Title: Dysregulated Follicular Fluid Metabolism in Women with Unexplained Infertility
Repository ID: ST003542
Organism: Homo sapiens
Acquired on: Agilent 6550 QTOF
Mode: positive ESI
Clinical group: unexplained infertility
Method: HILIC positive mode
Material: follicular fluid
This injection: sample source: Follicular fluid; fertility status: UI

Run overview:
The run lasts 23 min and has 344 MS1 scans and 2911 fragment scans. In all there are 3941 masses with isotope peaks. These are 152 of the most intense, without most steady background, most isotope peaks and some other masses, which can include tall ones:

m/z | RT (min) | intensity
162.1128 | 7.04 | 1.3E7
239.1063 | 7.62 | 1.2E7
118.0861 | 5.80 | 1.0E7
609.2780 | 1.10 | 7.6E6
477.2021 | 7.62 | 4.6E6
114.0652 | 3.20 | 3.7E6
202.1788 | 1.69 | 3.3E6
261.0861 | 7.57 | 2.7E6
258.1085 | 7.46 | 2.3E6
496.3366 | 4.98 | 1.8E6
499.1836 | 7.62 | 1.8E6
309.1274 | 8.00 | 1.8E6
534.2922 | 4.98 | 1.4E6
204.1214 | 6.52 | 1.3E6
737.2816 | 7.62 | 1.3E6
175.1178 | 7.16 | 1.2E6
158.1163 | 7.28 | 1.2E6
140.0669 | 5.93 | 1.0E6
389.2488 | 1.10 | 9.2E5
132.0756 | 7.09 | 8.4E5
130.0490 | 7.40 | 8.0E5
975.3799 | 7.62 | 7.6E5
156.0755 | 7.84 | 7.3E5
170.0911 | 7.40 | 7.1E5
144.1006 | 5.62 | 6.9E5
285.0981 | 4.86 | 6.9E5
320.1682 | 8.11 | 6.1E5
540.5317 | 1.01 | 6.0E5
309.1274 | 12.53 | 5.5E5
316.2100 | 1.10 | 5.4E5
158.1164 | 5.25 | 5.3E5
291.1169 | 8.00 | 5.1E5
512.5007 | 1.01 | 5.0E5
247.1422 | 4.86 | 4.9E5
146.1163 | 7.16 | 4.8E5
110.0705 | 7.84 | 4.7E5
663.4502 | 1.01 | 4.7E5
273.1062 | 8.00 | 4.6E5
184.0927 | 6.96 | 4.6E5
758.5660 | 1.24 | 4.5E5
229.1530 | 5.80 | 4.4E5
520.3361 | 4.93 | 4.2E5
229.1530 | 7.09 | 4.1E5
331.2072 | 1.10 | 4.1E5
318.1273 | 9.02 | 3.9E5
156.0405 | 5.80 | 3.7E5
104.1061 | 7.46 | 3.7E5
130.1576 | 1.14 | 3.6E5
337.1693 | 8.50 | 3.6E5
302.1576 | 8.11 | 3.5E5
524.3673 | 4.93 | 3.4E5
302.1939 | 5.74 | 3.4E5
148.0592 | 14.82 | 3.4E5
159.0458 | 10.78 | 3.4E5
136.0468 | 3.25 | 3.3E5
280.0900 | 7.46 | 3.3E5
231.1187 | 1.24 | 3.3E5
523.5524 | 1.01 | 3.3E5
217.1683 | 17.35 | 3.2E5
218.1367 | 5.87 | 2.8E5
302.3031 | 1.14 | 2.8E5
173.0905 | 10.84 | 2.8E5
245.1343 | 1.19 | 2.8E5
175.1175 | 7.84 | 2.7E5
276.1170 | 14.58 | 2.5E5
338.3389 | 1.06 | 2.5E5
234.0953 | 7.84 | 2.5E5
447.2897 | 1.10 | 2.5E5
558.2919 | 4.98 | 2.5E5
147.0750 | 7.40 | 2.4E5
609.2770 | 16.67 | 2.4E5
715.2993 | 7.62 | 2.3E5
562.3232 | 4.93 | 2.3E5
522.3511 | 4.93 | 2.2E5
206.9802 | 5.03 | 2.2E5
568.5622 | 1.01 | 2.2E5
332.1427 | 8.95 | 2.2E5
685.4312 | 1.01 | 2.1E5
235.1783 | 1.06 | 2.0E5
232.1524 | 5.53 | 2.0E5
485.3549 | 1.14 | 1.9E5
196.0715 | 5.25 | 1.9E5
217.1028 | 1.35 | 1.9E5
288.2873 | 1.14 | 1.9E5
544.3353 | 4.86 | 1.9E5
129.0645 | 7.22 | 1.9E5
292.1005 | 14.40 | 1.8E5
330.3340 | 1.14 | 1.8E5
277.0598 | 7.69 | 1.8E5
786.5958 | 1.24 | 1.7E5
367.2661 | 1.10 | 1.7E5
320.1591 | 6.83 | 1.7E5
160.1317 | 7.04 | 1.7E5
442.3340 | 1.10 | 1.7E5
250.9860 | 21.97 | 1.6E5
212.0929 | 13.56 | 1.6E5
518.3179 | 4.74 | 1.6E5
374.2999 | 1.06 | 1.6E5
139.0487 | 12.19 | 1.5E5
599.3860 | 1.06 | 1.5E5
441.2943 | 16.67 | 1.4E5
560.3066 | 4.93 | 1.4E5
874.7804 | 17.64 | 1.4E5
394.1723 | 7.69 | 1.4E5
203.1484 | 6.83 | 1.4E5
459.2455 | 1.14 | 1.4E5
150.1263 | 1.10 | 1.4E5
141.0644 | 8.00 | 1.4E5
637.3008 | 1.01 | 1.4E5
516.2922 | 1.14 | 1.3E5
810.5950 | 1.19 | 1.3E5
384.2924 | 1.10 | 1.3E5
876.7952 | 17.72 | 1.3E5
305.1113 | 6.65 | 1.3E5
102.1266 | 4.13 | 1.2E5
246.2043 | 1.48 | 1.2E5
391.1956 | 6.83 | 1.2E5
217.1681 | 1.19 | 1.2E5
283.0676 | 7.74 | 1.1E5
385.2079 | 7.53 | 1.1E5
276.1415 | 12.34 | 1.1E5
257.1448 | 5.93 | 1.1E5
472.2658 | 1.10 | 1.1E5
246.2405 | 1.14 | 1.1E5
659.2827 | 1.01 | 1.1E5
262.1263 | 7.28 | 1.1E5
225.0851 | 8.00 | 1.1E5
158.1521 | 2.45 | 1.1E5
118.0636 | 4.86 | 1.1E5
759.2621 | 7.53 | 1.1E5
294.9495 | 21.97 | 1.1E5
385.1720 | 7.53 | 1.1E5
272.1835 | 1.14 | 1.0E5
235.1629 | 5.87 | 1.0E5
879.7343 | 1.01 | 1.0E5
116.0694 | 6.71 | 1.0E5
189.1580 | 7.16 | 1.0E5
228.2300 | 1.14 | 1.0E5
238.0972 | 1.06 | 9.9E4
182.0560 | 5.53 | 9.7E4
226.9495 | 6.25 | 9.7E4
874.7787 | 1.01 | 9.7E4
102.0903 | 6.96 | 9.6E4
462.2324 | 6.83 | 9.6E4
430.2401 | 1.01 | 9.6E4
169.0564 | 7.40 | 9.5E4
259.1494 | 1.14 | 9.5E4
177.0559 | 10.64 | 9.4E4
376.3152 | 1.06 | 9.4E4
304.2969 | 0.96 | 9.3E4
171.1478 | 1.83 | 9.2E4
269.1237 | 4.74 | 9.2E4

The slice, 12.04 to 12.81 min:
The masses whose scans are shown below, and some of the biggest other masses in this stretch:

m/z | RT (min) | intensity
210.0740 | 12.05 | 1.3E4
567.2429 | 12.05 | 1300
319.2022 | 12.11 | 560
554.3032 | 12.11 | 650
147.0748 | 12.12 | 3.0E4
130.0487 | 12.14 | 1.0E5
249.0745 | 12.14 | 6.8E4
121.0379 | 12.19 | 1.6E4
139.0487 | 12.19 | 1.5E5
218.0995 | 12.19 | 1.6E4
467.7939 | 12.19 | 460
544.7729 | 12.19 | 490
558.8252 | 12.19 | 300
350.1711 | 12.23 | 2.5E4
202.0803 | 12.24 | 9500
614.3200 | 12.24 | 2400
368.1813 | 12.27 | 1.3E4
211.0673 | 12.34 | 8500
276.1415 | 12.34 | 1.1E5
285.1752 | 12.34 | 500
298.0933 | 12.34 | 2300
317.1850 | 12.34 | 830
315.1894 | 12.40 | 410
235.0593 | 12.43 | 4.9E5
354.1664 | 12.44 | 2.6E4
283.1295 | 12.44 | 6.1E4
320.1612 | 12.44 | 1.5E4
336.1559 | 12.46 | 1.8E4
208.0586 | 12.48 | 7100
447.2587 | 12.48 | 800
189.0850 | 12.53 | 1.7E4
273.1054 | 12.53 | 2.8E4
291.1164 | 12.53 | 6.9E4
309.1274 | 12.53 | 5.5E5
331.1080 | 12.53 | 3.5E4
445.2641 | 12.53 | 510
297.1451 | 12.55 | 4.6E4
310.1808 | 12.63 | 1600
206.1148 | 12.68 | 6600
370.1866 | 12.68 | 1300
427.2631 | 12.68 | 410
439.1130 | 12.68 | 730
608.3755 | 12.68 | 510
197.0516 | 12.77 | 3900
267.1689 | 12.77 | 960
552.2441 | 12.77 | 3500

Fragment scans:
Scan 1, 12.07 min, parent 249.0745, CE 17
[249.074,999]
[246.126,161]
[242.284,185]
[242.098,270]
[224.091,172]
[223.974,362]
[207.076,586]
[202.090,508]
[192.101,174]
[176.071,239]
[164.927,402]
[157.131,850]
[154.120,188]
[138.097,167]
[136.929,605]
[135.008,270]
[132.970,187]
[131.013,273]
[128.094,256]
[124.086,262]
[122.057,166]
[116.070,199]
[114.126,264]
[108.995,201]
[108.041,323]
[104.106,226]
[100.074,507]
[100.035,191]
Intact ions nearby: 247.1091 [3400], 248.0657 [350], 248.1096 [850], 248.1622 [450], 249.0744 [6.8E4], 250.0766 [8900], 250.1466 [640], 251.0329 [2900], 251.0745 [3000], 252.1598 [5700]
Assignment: Small ions: 124.086 C6H10N3+, 116.070 C5H10NO2+, 104.106 C5H14NO+. Formula: undetermined. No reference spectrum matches.

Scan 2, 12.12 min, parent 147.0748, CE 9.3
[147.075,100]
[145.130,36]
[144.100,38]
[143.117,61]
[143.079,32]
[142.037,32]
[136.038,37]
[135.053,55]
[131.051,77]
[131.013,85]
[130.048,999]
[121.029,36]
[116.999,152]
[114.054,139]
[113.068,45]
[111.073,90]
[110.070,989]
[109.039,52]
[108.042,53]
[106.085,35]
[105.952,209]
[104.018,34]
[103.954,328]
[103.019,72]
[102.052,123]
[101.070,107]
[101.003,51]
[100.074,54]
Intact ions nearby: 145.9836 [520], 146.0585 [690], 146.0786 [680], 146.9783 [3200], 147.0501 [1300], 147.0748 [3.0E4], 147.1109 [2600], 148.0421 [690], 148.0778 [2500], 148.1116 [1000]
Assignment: Tentative composition C5H11N2O3+. This spectrum alone may not be enough to confirm it.

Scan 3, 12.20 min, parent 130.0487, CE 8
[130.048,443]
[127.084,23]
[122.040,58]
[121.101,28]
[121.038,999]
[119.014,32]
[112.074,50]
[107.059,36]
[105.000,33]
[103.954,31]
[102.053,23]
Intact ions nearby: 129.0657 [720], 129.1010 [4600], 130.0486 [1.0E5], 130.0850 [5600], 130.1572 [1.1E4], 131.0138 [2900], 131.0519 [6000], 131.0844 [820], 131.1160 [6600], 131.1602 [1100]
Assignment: Tentative composition C5H8NO3+. A better scan would help confirm this. Much of the strong signal is not assigned to this ion.

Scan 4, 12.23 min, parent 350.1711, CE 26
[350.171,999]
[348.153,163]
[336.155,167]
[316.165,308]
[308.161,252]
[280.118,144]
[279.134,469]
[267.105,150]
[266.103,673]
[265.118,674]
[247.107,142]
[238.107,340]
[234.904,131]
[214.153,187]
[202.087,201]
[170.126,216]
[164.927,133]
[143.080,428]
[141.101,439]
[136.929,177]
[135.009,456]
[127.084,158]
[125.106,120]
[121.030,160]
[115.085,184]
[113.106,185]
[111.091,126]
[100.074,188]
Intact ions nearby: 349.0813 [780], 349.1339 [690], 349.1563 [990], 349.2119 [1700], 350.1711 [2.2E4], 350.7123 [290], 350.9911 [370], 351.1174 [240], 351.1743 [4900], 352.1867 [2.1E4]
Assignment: Tentative composition C14H28N3O5S+. Estimated probability 0.58.
Fragment ions: m/z 350.171 precursor; m/z 336.155 C13H26N3O5S+ (loss of CH2); m/z 308.161 C12H26N3O4S+ (loss of C2H2O); m/z 280.118 C11H22NO5S+ (loss of C3H6N2); m/z 279.134 C11H23N2O4S+ (loss of C3H5NO); m/z 266.103 C10H20NO5S+ (loss of C4H8N2); m/z 265.118 C10H21N2O4S+ (loss of C4H7NO); m/z 238.107 C9H20NO4S+; m/z 214.153 C10H20N3O2+; m/z 143.080 C6H11N2O2+; m/z 141.101 C7H13N2O+; m/z 125.106 C7H13N2+; m/z 115.085 C5H11N2O+; m/z 113.106 C6H13N2+; m/z 111.091 C6H11N2+; m/z 100.074 C5H10NO+
Chance of each structure for C14H27N3O5S [M+H]+: 0.29 CCCS(=O)(=O)NC1COC(CN2CCN(C(C)=O)CC2)C1O; 0.71 none of these

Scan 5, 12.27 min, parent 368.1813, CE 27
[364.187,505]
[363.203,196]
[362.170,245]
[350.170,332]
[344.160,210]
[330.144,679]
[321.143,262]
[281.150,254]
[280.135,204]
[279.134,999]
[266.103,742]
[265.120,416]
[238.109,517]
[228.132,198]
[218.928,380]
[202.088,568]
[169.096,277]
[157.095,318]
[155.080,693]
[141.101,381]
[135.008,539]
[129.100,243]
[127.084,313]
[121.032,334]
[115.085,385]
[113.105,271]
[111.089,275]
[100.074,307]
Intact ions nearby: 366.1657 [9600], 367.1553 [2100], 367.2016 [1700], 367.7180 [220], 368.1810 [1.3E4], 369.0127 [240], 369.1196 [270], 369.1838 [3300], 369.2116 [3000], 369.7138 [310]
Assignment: Mass differences fit H2O to 350.170. Small ions: 141.101 C7H13N2O+, 115.085 C5H11N2O+. Ranked ion formulas (unconfirmed): C14H30N3O6S+ 0.09. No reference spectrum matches.

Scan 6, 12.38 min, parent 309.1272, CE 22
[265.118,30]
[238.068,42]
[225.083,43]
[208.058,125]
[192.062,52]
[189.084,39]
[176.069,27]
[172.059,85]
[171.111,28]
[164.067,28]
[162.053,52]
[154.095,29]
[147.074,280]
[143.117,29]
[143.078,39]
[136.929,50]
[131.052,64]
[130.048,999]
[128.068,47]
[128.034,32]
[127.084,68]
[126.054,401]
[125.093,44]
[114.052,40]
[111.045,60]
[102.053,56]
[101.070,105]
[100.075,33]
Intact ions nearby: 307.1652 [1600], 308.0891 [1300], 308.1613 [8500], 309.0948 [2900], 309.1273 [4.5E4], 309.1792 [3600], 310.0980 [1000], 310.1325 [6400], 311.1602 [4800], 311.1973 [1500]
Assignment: C11H21N2O8+; most likely C11H20N2O8 as [M+H]+. No structure assigned. Estimated probability 0.97. Class: Carboxylic acids and derivatives.
Fragment ions: m/z 238.068 C11H12NO5+; m/z 208.058 C10H10NO4+; m/z 172.059 C7H10NO4+; m/z 162.053 C9H8NO2+; m/z 147.074 C5H11N2O3+; m/z 130.048 C5H8NO3+; m/z 126.054 C6H8NO2+; m/z 102.053 C4H8NO2+; m/z 101.070 C4H9N2O+
Chance of each structure for C11H20N2O8 [M+H]+: 0.18 NC(=O)CCC(NC1OC(CO)C(O)C(O)C1O)C(=O)O; 0.03 NC(=O)CCC(NC(C=O)C(O)C(O)C(O)CO)C(=O)O (in silico); 0.79 none of these

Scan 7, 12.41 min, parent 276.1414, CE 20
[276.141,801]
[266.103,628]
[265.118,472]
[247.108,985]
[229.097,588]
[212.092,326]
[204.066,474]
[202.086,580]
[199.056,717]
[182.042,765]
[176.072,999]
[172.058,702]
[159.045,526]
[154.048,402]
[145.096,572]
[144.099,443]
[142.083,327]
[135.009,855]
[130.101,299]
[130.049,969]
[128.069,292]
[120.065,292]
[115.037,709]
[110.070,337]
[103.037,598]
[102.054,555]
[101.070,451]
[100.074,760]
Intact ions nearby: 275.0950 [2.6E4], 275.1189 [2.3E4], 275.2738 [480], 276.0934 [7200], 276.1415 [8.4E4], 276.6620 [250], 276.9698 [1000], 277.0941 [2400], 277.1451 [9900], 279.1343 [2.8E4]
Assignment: Mass differences fit C5H8O4 to 144.099. Small ions: 130.049 C5H8NO3+, 120.065 C4H10NO3+, 115.037 C5H7O3+, 110.070 C5H8N3+, 102.054 C4H8NO2+, 101.070 C4H9N2O+. Formula: undetermined. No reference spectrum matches.

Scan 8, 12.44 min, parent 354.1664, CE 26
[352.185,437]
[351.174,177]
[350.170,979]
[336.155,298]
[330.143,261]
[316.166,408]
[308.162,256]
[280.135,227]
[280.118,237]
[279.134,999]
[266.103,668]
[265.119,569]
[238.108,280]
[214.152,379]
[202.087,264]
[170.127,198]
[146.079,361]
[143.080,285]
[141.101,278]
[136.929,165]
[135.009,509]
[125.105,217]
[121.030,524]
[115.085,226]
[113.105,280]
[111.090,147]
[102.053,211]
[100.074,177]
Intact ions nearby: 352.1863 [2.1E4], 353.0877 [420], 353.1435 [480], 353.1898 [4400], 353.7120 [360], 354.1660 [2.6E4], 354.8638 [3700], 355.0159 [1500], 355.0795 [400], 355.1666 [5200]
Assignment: Mass differences fit H2O to 336.155, CH2O2 to 308.162, C2H5NO2 to 279.134. Small ions: 146.079 C6H12NO3+, 143.080 C6H11N2O2+, 115.085 C5H11N2O+, 111.090 C6H11N2+. Formula: undetermined. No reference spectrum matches.

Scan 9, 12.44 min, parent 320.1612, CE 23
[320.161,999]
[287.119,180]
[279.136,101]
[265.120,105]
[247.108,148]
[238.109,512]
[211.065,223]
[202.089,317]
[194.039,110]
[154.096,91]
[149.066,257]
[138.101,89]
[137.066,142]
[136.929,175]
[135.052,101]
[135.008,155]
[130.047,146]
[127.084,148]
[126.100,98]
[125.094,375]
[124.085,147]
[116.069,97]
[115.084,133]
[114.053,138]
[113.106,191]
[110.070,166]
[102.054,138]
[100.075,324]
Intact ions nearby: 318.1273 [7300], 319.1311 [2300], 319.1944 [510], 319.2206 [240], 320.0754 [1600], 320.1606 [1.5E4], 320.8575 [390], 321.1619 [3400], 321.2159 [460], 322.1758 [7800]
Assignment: Small ions: 154.096 C7H12N3O+, 138.101 C7H12N3+, 124.085 C6H10N3+, 113.106 C6H13N2+, 110.070 C5H8N3+, 102.054 C4H8NO2+. Ranked ion formulas (unconfirmed): C13H26N3O4S+ 0.13. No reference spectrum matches.

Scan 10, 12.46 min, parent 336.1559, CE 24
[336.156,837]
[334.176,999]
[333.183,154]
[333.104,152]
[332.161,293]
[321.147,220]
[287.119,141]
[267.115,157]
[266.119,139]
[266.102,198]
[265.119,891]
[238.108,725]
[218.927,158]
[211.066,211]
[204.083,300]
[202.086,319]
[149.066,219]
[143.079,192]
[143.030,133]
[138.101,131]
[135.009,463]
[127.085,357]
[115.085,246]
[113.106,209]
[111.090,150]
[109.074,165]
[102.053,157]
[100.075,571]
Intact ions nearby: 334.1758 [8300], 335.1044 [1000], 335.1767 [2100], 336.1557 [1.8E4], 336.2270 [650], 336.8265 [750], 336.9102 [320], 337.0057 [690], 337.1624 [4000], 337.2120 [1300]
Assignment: Small ions: 138.101 C7H12N3+, 115.085 C5H11N2O+, 113.106 C6H13N2+, 111.090 C6H11N2+, 109.074 C6H9N2+. Formula: undetermined. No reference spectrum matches.

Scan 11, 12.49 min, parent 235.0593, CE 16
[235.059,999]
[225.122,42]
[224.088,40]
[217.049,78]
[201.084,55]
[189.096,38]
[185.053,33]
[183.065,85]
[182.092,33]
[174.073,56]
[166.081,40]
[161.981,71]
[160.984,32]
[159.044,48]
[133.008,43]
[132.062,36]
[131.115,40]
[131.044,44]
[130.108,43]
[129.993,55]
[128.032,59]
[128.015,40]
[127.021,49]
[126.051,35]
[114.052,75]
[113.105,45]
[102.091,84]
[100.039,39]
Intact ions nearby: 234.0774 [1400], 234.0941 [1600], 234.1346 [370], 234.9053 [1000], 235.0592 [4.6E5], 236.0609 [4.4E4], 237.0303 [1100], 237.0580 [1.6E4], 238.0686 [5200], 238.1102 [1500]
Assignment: Mass differences fit H2O to 217.049. Small ions: 100.039 C4H6NO2+. Formula: undetermined. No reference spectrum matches.

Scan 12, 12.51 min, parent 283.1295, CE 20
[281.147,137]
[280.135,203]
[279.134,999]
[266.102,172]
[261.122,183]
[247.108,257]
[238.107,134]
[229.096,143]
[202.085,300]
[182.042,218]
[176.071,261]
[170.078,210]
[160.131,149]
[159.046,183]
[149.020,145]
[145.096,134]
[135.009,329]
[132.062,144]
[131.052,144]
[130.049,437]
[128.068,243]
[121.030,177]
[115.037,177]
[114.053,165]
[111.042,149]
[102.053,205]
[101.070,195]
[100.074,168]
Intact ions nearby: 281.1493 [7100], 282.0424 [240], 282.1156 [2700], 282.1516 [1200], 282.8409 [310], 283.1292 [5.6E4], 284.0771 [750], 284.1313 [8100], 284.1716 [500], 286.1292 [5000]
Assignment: Tentative composition C10H23N2O5S+. A better scan would help confirm this.

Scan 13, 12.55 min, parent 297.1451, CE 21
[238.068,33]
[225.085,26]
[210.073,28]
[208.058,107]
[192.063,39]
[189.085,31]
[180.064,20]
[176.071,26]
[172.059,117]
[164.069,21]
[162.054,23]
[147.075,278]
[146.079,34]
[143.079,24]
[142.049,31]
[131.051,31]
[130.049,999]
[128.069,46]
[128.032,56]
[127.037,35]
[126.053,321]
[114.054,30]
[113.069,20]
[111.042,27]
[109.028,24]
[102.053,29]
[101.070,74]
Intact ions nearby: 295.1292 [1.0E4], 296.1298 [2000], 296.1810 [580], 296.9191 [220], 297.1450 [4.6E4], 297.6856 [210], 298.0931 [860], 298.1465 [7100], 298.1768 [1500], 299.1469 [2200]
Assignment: Small ions: 147.075 C5H11N2O3+, 130.049 C5H8NO3+, 101.070 C4H9N2O+. Ranked ion formulas (unconfirmed): C11H25N2O5S+ 0.30. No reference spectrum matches.

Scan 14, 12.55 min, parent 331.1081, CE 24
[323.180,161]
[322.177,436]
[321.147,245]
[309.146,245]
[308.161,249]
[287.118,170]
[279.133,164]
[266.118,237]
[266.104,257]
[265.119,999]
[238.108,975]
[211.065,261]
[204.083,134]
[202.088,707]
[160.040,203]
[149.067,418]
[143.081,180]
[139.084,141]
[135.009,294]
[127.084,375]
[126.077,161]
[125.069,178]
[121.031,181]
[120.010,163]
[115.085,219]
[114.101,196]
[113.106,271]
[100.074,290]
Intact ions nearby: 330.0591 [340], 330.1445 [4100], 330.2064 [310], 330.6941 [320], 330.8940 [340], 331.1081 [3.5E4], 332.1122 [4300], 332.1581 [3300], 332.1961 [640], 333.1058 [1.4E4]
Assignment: Appears at about the same time as scan 6, and together they fit one molecule, C11H20N2O8, as [M+H]+ there and [M+Na]+ here. The ion is then C11H20N2NaO8+.

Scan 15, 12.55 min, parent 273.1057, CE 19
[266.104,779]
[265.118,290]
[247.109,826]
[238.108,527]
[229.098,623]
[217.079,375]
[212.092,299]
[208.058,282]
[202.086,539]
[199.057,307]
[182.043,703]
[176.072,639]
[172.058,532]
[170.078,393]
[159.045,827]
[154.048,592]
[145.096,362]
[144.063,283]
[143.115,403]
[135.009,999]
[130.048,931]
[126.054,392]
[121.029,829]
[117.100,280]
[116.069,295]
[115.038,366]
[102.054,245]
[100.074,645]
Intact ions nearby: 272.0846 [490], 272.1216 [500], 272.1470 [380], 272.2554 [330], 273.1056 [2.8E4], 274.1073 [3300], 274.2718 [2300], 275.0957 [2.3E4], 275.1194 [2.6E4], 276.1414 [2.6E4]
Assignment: Ion formula C11H17N2O6+; adduct and structure open. May be an in-source fragment.

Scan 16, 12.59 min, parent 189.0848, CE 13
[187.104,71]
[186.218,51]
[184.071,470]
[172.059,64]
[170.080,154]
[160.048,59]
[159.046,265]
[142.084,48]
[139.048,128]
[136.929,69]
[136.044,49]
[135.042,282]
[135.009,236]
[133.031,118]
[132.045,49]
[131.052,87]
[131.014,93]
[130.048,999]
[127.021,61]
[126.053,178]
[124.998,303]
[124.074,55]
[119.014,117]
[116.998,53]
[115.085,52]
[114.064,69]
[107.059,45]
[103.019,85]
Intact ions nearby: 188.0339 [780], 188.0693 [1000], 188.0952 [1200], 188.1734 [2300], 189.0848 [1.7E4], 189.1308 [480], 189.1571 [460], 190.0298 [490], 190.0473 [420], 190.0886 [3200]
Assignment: Small ions: 130.048 C5H8NO3+, 115.085 C5H11N2O+. Formula: undetermined. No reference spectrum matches.

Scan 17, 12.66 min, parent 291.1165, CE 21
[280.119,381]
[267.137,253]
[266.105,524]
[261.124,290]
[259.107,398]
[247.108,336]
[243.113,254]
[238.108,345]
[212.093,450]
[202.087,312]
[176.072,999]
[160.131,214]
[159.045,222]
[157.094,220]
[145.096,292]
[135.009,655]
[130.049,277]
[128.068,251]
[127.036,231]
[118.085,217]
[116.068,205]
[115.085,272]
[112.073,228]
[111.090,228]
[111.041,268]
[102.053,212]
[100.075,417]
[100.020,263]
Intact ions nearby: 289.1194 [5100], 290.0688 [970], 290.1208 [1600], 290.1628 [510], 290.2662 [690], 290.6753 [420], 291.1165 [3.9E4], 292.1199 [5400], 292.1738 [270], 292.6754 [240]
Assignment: Ion formula C11H19N2O7+; adduct and structure open. This ion alone may not settle the call.

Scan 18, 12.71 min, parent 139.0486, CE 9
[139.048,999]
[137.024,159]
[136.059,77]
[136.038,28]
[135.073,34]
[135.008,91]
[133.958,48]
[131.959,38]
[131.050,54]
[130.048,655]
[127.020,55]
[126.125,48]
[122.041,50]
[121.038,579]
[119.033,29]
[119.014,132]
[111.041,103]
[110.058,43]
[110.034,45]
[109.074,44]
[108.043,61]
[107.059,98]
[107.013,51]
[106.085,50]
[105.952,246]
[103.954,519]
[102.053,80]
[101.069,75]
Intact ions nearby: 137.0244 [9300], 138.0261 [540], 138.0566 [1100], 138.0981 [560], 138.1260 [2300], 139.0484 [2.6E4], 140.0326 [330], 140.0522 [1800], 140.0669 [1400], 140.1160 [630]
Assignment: Mass differences fit H2O to 121.038. Small ions: 107.059 C6H7N2+. Formula: undetermined. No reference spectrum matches.

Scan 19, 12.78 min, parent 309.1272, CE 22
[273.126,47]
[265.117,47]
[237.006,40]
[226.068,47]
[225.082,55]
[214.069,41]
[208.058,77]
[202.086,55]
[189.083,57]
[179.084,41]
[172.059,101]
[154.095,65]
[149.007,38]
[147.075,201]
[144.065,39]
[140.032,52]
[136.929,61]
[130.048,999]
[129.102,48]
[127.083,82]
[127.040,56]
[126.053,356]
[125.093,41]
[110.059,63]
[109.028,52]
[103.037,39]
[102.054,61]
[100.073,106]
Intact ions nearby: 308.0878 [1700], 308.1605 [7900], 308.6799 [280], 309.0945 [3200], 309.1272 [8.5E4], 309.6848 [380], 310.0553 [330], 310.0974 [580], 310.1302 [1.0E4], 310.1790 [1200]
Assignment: C11H21N2O8+; most likely C11H20N2O8 as [M+H]+. No structure assigned. Estimated probability 0.95. Class: Carboxylic acids and derivatives.
Fragment ions: m/z 226.068 C10H12NO5+; m/z 214.069 C9H12NO5+; m/z 208.058 C10H10NO4+; m/z 172.059 C7H10NO4+; m/z 147.075 C5H11N2O3+; m/z 140.032 C6H6NO3+; m/z 130.048 C5H8NO3+; m/z 129.102 C6H13N2O+; m/z 126.053 C6H8NO2+; m/z 110.059 C6H8NO+; m/z 109.028 C6H5O2+; m/z 102.054 C4H8NO2+
Chance of each structure for C11H20N2O8 [M+H]+: 0.17 NC(=O)CCC(NC1OC(CO)C(O)C(O)C1O)C(=O)O; 0.03 NC(=O)CCC(NC(C=O)C(O)C(O)C(O)CO)C(=O)O (in silico); 0.80 none of these

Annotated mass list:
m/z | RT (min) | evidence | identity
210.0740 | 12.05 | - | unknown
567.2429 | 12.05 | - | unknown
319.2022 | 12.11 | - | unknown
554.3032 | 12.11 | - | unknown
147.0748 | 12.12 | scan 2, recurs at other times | tentatively C5H11N2O3+ (perhaps background, or a peak's tail)
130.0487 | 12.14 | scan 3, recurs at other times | tentatively C5H8NO3+ (the spectrum may be mixed) (perhaps background, or a peak's tail)
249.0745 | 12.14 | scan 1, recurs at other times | unknown (perhaps background, or a peak's tail)
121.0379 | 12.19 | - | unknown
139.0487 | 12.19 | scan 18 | unknown
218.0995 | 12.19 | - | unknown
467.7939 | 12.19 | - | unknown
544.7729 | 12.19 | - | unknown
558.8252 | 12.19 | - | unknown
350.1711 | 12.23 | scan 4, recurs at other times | tentatively C14H28N3O5S+ (perhaps background, or a peak's tail)
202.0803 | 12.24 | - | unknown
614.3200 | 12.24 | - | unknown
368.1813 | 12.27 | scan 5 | unknown
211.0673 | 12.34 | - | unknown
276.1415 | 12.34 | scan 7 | unknown
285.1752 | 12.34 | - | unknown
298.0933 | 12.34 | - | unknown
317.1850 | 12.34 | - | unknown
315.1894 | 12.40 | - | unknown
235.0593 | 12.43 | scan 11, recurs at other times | unknown (perhaps background, or a peak's tail)
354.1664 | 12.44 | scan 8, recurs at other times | unknown (perhaps background, or a peak's tail)
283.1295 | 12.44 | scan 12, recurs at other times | tentatively C10H23N2O5S+ (perhaps background, or a peak's tail)
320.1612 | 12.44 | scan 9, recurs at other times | unknown (perhaps background, or a peak's tail)
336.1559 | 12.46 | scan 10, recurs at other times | unknown (perhaps background, or a peak's tail)
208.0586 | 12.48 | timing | probably an in-source fragment of the molecule that gives 309.1274 (C11H20N2O8)
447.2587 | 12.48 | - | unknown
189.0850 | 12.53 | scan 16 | unknown
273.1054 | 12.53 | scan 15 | probably C11H17N2O6+
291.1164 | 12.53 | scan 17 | probably C11H19N2O7+
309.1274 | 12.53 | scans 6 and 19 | probably C11H20N2O8 [M+H]+
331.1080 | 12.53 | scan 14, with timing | probably [M+Na]+ of the molecule that gives 309.1274 (C11H20N2O8)
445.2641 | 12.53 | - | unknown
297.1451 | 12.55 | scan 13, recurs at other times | unknown (perhaps background, or a peak's tail)
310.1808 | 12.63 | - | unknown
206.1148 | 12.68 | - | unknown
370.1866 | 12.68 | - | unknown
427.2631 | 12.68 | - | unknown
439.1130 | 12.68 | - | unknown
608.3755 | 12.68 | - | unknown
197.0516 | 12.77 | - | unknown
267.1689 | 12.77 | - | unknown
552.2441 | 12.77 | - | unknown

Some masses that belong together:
- At 12.53 min, 3 masses probably come from one molecule, C11H20N2O8: 309.1274 [M+H]+, 331.1080 [M+Na]+ and 208.0586 fragment.